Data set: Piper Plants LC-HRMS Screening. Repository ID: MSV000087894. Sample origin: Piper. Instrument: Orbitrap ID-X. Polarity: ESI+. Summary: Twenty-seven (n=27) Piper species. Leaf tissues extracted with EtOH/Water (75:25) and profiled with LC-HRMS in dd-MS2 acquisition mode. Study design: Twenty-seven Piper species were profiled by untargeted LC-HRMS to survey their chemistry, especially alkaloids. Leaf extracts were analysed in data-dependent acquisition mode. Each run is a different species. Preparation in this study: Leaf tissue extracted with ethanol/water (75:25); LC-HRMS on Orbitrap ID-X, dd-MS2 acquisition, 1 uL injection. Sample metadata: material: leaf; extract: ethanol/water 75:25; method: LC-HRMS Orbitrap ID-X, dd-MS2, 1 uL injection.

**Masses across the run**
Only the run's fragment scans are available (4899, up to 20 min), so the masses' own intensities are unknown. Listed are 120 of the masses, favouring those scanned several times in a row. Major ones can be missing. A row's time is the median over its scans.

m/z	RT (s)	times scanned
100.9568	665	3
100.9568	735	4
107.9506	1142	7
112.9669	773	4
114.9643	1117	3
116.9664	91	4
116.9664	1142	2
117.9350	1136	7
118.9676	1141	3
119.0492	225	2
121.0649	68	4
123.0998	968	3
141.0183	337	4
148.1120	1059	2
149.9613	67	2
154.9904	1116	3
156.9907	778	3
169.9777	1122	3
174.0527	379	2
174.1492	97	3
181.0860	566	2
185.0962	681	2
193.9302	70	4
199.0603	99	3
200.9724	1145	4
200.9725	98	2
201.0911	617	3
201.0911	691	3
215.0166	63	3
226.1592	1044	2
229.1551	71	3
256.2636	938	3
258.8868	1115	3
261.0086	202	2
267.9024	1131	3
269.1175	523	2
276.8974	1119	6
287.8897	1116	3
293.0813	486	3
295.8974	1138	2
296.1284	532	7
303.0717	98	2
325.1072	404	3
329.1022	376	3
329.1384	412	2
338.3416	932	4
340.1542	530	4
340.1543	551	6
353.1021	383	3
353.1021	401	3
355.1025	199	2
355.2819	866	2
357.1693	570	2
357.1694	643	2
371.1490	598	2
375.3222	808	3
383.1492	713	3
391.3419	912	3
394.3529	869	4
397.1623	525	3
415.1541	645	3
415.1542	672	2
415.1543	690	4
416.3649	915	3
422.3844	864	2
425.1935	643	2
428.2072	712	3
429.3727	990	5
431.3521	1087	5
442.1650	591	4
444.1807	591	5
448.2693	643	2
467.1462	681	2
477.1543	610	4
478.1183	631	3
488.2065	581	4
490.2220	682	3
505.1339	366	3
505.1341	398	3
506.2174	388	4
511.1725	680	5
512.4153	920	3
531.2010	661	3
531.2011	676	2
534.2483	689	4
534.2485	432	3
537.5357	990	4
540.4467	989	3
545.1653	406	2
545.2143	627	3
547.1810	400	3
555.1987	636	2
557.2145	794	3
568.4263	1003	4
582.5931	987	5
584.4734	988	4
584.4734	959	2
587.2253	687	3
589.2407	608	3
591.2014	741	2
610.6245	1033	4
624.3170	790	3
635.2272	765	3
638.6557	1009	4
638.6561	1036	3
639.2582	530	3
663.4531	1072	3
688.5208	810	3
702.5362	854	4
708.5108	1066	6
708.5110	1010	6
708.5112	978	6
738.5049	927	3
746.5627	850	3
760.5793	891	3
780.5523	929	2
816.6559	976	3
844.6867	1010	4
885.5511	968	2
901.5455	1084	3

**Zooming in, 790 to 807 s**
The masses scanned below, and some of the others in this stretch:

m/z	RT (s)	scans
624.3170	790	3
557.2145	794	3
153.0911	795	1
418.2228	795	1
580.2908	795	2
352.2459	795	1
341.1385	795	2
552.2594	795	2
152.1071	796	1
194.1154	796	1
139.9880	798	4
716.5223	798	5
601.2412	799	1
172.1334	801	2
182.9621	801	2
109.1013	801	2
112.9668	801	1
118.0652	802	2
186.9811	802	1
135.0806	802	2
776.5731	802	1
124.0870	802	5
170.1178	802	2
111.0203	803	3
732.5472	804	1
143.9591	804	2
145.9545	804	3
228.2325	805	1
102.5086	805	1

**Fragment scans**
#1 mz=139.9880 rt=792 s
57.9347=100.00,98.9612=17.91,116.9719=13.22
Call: Likely inorganic or metal-containing ion.

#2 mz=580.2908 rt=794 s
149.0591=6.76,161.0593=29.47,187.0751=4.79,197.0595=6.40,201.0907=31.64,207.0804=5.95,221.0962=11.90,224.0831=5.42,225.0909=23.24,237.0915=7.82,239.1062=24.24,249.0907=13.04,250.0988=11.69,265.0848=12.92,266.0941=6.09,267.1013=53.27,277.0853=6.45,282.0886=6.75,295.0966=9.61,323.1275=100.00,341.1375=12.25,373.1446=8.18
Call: Tentative formulas, best first: C33H42NO8+, score 0.75. The first would be C33H41NO8 as [M+H]+. Assuming C33H42NO8+: peaks explained: 341.1375 C20H21O5+, 323.1275 C20H19O4+, 295.0966 C18H15O4+, 277.0853 C18H13O3+, 267.1013 C17H15O3+, 265.0848 C17H13O3+, 249.0907 C17H13O2+, 239.1062 C16H15O2+, 237.0915 C16H13O2+, 225.0909 C15H13O2+, 221.0962 C16H13O+, 207.0804 C15H11O+, 201.0907 C13H13O2+, 197.0595 C13H9O2+, 187.0751 C12H11O2+, 161.0593 C10H9O2+, 149.0591 C9H9O2+. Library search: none.

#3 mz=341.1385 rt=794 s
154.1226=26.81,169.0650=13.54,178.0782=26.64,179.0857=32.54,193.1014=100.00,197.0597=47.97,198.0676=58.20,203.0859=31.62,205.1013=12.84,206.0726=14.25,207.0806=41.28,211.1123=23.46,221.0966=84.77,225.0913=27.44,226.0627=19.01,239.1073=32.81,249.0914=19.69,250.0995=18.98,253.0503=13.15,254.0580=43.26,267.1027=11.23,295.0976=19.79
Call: Likely formula C20H20O5 ([M+H]+, ion C20H21O5+).
Assigned peaks:
  m/z 254.0580 C15H10O4+•
  m/z 250.0995 C17H14O2+•
  m/z 249.0914 C17H13O2+ (loss of C3H8O3)
  m/z 239.1073 C16H15O2+
  m/z 226.0627 C14H10O3+•
  m/z 225.0913 C15H13O2+
  m/z 221.0966 C16H13O+
  m/z 211.1123 C15H15O+
  m/z 207.0806 C15H11O+
  m/z 206.0726 C15H10O+•
  m/z 205.1013 C16H13+
  m/z 203.0859 C16H11+
  m/z 198.0676 C13H10O2+•
  m/z 197.0597 C13H9O2+
  m/z 193.1014 C15H13+
  m/z 179.0857 C14H11+
  m/z 178.0782 C14H10+•
  m/z 169.0650 C12H9O+

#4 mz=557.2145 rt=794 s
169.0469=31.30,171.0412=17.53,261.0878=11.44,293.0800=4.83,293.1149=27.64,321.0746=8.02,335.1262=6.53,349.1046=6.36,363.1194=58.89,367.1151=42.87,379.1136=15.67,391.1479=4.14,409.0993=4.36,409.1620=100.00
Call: Formula: undetermined. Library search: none.

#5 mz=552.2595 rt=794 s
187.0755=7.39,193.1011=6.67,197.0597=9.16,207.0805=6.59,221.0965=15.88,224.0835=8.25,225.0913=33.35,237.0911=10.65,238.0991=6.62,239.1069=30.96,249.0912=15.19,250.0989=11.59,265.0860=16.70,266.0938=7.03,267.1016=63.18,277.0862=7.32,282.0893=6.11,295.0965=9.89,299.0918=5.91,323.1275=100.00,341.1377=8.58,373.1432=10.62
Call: Tentative formulas, best first: C31H38NO8+, score 0.83. The first would be C31H37NO8 as [M+H]+. Assuming C31H38NO8+: peaks explained: 373.1432 C24H21O4+, 341.1377 C20H21O5+, 323.1275 C20H19O4+, 299.0918 C17H15O5+, 295.0965 C18H15O4+, 277.0862 C18H13O3+, 267.1016 C17H15O3+, 265.0860 C17H13O3+, 249.0912 C17H13O2+, 239.1069 C16H15O2+, 237.0911 C16H13O2+, 225.0913 C15H13O2+, 221.0965 C16H13O+, 207.0805 C15H11O+, 197.0597 C13H9O2+, 193.1011 C15H13+, 187.0755 C12H11O2+. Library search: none.

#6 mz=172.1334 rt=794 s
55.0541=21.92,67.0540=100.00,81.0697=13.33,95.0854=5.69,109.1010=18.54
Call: Composition C9H18NO2+; not identified further.
Assigned peaks:
  m/z 109.1010 C8H13+ (loss of CH5NO2)
  m/z 95.0854 C7H11+ (loss of C2H7NO2)
  m/z 81.0697 C6H9+ (loss of C3H9NO2)
  m/z 67.0540 C5H7+
  m/z 55.0541 C4H7+

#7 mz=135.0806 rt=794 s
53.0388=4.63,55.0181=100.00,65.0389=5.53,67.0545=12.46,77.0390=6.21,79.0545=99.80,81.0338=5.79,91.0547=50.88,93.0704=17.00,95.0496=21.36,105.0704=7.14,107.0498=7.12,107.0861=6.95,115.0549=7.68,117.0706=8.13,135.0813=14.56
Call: Composition C9H11O+; not identified further.
Assigned peaks:
  m/z 135.0813 C9H11O+ (precursor)
  m/z 117.0706 C9H9+ (loss of H2O)
  m/z 107.0861 C8H11+ (loss of CO)
  m/z 107.0498 C7H7O+ (loss of C2H4)
  m/z 105.0704 C8H9+ (loss of CH2O)
  m/z 95.0496 C6H7O+ (loss of C3H4)
  m/z 93.0704 C7H9+ (loss of C2H2O)
  m/z 91.0547 C7H7+ (loss of C2H4O)
  m/z 81.0338 C5H5O+ (loss of C4H6)
  m/z 79.0545 C6H7+ (loss of C3H4O)
  m/z 77.0390 C6H5+ (loss of C3H6O)
  m/z 67.0545 C5H7+ (loss of C4H4O)
  m/z 65.0389 C5H5+ (loss of C4H6O)
  m/z 55.0181 C3H3O+ (loss of C6H8)
  m/z 53.0388 C4H5+ (loss of C5H6O)

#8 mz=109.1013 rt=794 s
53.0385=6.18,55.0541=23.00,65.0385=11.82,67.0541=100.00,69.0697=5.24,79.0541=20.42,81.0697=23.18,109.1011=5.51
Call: Composition C8H13+; not identified further.
Assigned peaks:
  m/z 109.1011 C8H13+ (precursor)
  m/z 81.0697 C6H9+ (loss of C2H4)
  m/z 79.0541 C6H7+ (loss of C2H6)
  m/z 69.0697 C5H9+ (loss of C3H4)
  m/z 67.0541 C5H7+ (loss of C3H6)
  m/z 65.0385 C5H5+ (loss of C3H8)
  m/z 55.0541 C4H7+ (loss of C4H6)
  m/z 53.0385 C4H5+ (loss of C4H8)

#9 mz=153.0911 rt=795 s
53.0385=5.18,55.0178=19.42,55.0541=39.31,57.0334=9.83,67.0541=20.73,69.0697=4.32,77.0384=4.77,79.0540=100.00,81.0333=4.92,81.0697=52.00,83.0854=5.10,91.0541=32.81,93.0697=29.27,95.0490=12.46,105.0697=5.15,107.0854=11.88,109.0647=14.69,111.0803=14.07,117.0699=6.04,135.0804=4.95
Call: Likely formula C9H12O2 ([M+H]+, ion C9H13O2+).
Assigned peaks:
  m/z 135.0804 C9H11O+ (loss of H2O)
  m/z 117.0699 C9H9+ (loss of 2 H2O)
  m/z 111.0803 C7H11O+ (loss of C2H2O)
  m/z 109.0647 C7H9O+ (loss of C2H4O)
  m/z 107.0854 C8H11+ (loss of CH2O2)
  m/z 105.0697 C8H9+ (loss of CH4O2)
  m/z 95.0490 C6H7O+ (loss of C3H6O)
  m/z 93.0697 C7H9+ (loss of C2H4O2)
  m/z 91.0541 C7H7+ (loss of C2H6O2)
  m/z 83.0854 C6H11+ (loss of C3H2O2)
  m/z 81.0697 C6H9+ (loss of C3H4O2)
  m/z 81.0333 C5H5O+ (loss of C4H8O)
  m/z 79.0540 C6H7+ (loss of C3H6O2)
  m/z 77.0384 C6H5+ (loss of C3H8O2)
  m/z 69.0697 C5H9+ (loss of C4H4O2)
  m/z 67.0541 C5H7+ (loss of C4H6O2)
  m/z 57.0334 C3H5O+ (loss of C6H8O)
  m/z 55.0541 C4H7+ (loss of C5H6O2)
  m/z 55.0178 C3H3O+ (loss of C6H10O)
  m/z 53.0385 C4H5+

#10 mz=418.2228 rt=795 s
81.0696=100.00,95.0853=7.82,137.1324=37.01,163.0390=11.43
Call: Composition C23H32NO6+; not identified further. Class: Cinnamic acids and derivatives.
Assigned peaks:
  m/z 163.0390 C9H7O3+
  m/z 137.1324 C10H17+
  m/z 95.0853 C7H11+
  m/z 81.0696 C6H9+

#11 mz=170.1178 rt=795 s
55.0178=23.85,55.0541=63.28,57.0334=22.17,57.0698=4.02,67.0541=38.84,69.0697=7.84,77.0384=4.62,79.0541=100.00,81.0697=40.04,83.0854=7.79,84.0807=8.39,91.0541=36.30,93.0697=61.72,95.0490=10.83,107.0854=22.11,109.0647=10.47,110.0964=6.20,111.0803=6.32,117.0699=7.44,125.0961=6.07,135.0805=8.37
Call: Composition C9H16NO2+; not identified further.
Assigned peaks:
  m/z 135.0805 C9H11O+ (loss of H2O + NH3)
  m/z 125.0961 C8H13O+ (loss of CH3NO)
  m/z 117.0699 C9H9+ (loss of 2 H2O + NH3)
  m/z 111.0803 C7H11O+ (loss of C2H5NO)
  m/z 110.0964 C7H12N+ (loss of C2H4O2)
  m/z 109.0647 C7H9O+ (loss of C2H7NO)
  m/z 107.0854 C8H11+ (loss of CH5NO2)
  m/z 95.0490 C6H7O+ (loss of C3H9NO)
  m/z 93.0697 C7H9+ (loss of C2H7NO2)
  m/z 91.0541 C7H7+
  m/z 84.0807 C5H10N+ (loss of C4H6O2)
  m/z 83.0854 C6H11+ (loss of C3H5NO2)
  m/z 81.0697 C6H9+ (loss of C3H7NO2)
  m/z 79.0541 C6H7+ (loss of C3H9NO2)
  m/z 77.0384 C6H5+
  m/z 69.0697 C5H9+
  m/z 67.0541 C5H7+
  m/z 57.0698 C4H9+
  m/z 57.0334 C3H5O+
  m/z 55.0541 C4H7+
  m/z 55.0178 C3H3O+

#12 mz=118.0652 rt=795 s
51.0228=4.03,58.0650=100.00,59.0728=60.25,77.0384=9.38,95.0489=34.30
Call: Composition C8H8N+; not identified further.

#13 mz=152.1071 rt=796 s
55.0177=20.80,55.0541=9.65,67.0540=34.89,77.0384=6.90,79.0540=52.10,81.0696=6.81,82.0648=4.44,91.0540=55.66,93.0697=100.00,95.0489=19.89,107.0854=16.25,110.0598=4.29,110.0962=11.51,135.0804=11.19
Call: Composition C9H14NO+; not identified further.
Assigned peaks:
  m/z 135.0804 C9H11O+ (loss of NH3)
  m/z 110.0962 C7H12N+ (loss of C2H2O)
  m/z 110.0598 C6H8NO+ (loss of C3H6)
  m/z 107.0854 C8H11+ (loss of CH3NO)
  m/z 95.0489 C6H7O+ (loss of C3H7N)
  m/z 93.0697 C7H9+ (loss of C2H5NO)
  m/z 91.0540 C7H7+ (loss of C2H7NO)
  m/z 82.0648 C5H8N+ (loss of C4H6O)
  m/z 81.0696 C6H9+ (loss of C3H5NO)
  m/z 79.0540 C6H7+ (loss of C3H7NO)
  m/z 77.0384 C6H5+ (loss of C3H9NO)
  m/z 67.0540 C5H7+ (loss of C4H7NO)
  m/z 55.0541 C4H7+ (loss of C5H7NO)
  m/z 55.0177 C3H3O+ (loss of C6H11N)

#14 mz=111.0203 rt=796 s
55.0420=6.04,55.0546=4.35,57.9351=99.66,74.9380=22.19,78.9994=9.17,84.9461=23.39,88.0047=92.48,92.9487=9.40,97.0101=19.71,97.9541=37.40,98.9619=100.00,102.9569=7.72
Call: Likely inorganic or metal-containing ion.

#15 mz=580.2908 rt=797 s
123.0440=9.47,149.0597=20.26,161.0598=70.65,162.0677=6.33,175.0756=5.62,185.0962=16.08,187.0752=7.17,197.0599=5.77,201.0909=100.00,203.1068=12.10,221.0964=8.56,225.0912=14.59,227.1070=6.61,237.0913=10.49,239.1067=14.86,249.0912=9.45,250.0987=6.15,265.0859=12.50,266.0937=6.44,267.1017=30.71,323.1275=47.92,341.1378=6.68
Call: Tentative formulas, best first: C33H42NO8+, score 0.74. The first would be C33H41NO8 as [M+H]+. Assuming C33H42NO8+: assigned product ions: 341.1378 C20H21O5+, 323.1275 C20H19O4+, 267.1017 C17H15O3+, 265.0859 C17H13O3+, 249.0912 C17H13O2+, 239.1067 C16H15O2+, 237.0913 C16H13O2+, 227.1070 C15H15O2+, 225.0912 C15H13O2+, 221.0964 C16H13O+, 203.1068 C13H15O2+, 201.0909 C13H13O2+, 197.0599 C13H9O2+, 187.0752 C12H11O2+, 185.0962 C13H13O+, 175.0756 C11H11O2+, 161.0598 C10H9O2+, 149.0597 C9H9O2+, 123.0440 C7H7O2+. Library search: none.

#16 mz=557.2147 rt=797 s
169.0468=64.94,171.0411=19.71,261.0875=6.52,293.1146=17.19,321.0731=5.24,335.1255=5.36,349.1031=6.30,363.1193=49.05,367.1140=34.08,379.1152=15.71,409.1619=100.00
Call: Formula: undetermined. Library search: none.

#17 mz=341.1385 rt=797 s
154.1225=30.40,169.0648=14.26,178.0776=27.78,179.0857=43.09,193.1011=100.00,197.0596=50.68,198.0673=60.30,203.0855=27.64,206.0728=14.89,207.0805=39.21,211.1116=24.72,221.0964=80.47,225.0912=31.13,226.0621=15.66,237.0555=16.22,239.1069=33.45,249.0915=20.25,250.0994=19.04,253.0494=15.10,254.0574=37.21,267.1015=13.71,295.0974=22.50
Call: Likely formula C20H20O5 ([M+H]+, ion C20H21O5+).
Assigned peaks:
  m/z 267.1015 C17H15O3+ (loss of C3H6O2)
  m/z 254.0574 C15H10O4+•
  m/z 253.0494 C15H9O4+ (loss of C5H12O)
  m/z 250.0994 C17H14O2+•
  m/z 249.0915 C17H13O2+ (loss of C3H8O3)
  m/z 239.1069 C16H15O2+
  m/z 226.0621 C14H10O3+•
  m/z 225.0912 C15H13O2+
  m/z 221.0964 C16H13O+
  m/z 211.1116 C15H15O+
  m/z 207.0805 C15H11O+
  m/z 206.0728 C15H10O+•
  m/z 203.0855 C16H11+
  m/z 198.0673 C13H10O2+•
  m/z 197.0596 C13H9O2+
  m/z 193.1011 C15H13+
  m/z 179.0857 C14H11+
  m/z 178.0776 C14H10+•
  m/z 169.0648 C12H9O+

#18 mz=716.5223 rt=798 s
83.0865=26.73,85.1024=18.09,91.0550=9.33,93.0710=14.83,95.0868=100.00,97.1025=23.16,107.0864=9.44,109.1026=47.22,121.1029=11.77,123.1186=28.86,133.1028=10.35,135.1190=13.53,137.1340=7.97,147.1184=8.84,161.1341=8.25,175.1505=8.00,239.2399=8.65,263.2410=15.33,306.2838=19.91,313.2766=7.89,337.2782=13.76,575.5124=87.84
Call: Composition C39H75NO8P+; not identified further.

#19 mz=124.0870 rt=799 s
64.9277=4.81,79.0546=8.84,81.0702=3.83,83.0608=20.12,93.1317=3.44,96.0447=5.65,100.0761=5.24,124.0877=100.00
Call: Fragments with one fitting formula: 83.0608 C4H7N2+, 81.0702 C6H9+, 79.0546 C6H7+. Tentative formulas, best first: C6H10N3+, score 0.35. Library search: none.

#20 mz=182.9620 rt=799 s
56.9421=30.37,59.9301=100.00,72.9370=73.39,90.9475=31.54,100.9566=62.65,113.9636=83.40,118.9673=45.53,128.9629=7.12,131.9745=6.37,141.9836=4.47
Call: Likely inorganic or metal-containing ion.

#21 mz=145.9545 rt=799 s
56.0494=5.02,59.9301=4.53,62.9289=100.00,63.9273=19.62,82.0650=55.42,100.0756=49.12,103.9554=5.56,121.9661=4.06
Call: Formula: undetermined. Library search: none.

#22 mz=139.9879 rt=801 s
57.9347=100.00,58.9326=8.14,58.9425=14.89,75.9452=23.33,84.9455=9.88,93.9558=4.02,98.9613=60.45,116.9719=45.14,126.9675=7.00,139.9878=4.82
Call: Likely inorganic or metal-containing ion.

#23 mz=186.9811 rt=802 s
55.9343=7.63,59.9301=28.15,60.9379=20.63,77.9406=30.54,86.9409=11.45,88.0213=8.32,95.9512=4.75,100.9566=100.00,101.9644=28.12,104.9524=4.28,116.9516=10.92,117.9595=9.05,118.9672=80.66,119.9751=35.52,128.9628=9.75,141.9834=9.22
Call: Likely inorganic or metal-containing ion.

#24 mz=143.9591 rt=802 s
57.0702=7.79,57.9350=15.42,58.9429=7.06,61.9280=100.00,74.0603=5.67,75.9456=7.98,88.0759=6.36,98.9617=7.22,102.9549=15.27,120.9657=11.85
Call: Likely inorganic or metal-containing ion.

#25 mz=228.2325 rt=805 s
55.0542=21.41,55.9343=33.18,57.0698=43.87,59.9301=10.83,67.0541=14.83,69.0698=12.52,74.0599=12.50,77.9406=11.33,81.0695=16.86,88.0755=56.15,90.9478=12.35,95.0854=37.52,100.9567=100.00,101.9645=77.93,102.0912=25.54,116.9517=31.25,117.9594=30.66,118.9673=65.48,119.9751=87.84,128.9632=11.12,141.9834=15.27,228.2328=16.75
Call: Likely formula C14H29NO ([M+H]+, ion C14H30NO+). Much of the strong signal is not assigned to this ion.

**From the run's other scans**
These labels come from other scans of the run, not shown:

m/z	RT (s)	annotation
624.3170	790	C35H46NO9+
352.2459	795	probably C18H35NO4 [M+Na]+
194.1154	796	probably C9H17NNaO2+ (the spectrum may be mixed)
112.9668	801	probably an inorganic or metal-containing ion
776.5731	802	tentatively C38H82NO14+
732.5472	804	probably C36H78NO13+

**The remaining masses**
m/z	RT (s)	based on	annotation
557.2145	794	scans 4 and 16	unknown
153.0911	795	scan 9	probably C9H12O2 [M+H]+
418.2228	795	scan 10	C23H32NO6+
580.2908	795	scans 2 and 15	unknown
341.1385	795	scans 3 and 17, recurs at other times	probably C20H20O5 [M+H]+ (perhaps background, or a peak's tail)
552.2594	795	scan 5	unknown
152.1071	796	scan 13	C9H14NO+
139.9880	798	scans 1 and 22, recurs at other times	probably an inorganic or metal-containing ion (perhaps background, or a peak's tail)
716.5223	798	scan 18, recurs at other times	probably C39H75NO8P+ (perhaps background, or a peak's tail)
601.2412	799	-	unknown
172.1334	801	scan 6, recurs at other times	C9H18NO2+ (perhaps background, or a peak's tail)
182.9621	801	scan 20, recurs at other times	probably an inorganic or metal-containing ion (perhaps background, or a peak's tail)
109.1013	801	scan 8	C8H13+
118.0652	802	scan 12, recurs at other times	probably C8H8N+ (perhaps background, or a peak's tail)
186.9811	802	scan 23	probably an inorganic or metal-containing ion
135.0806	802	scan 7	C9H11O+
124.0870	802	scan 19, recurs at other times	unknown (perhaps background, or a peak's tail)
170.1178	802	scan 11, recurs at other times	C9H16NO2+ (perhaps background, or a peak's tail)
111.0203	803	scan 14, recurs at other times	probably an inorganic or metal-containing ion (perhaps background, or a peak's tail)
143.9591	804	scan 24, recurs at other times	probably an inorganic or metal-containing ion (perhaps background, or a peak's tail)
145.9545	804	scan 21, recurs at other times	unknown (perhaps background, or a peak's tail)
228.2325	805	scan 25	probably C14H29NO [M+H]+ (the spectrum may be mixed)
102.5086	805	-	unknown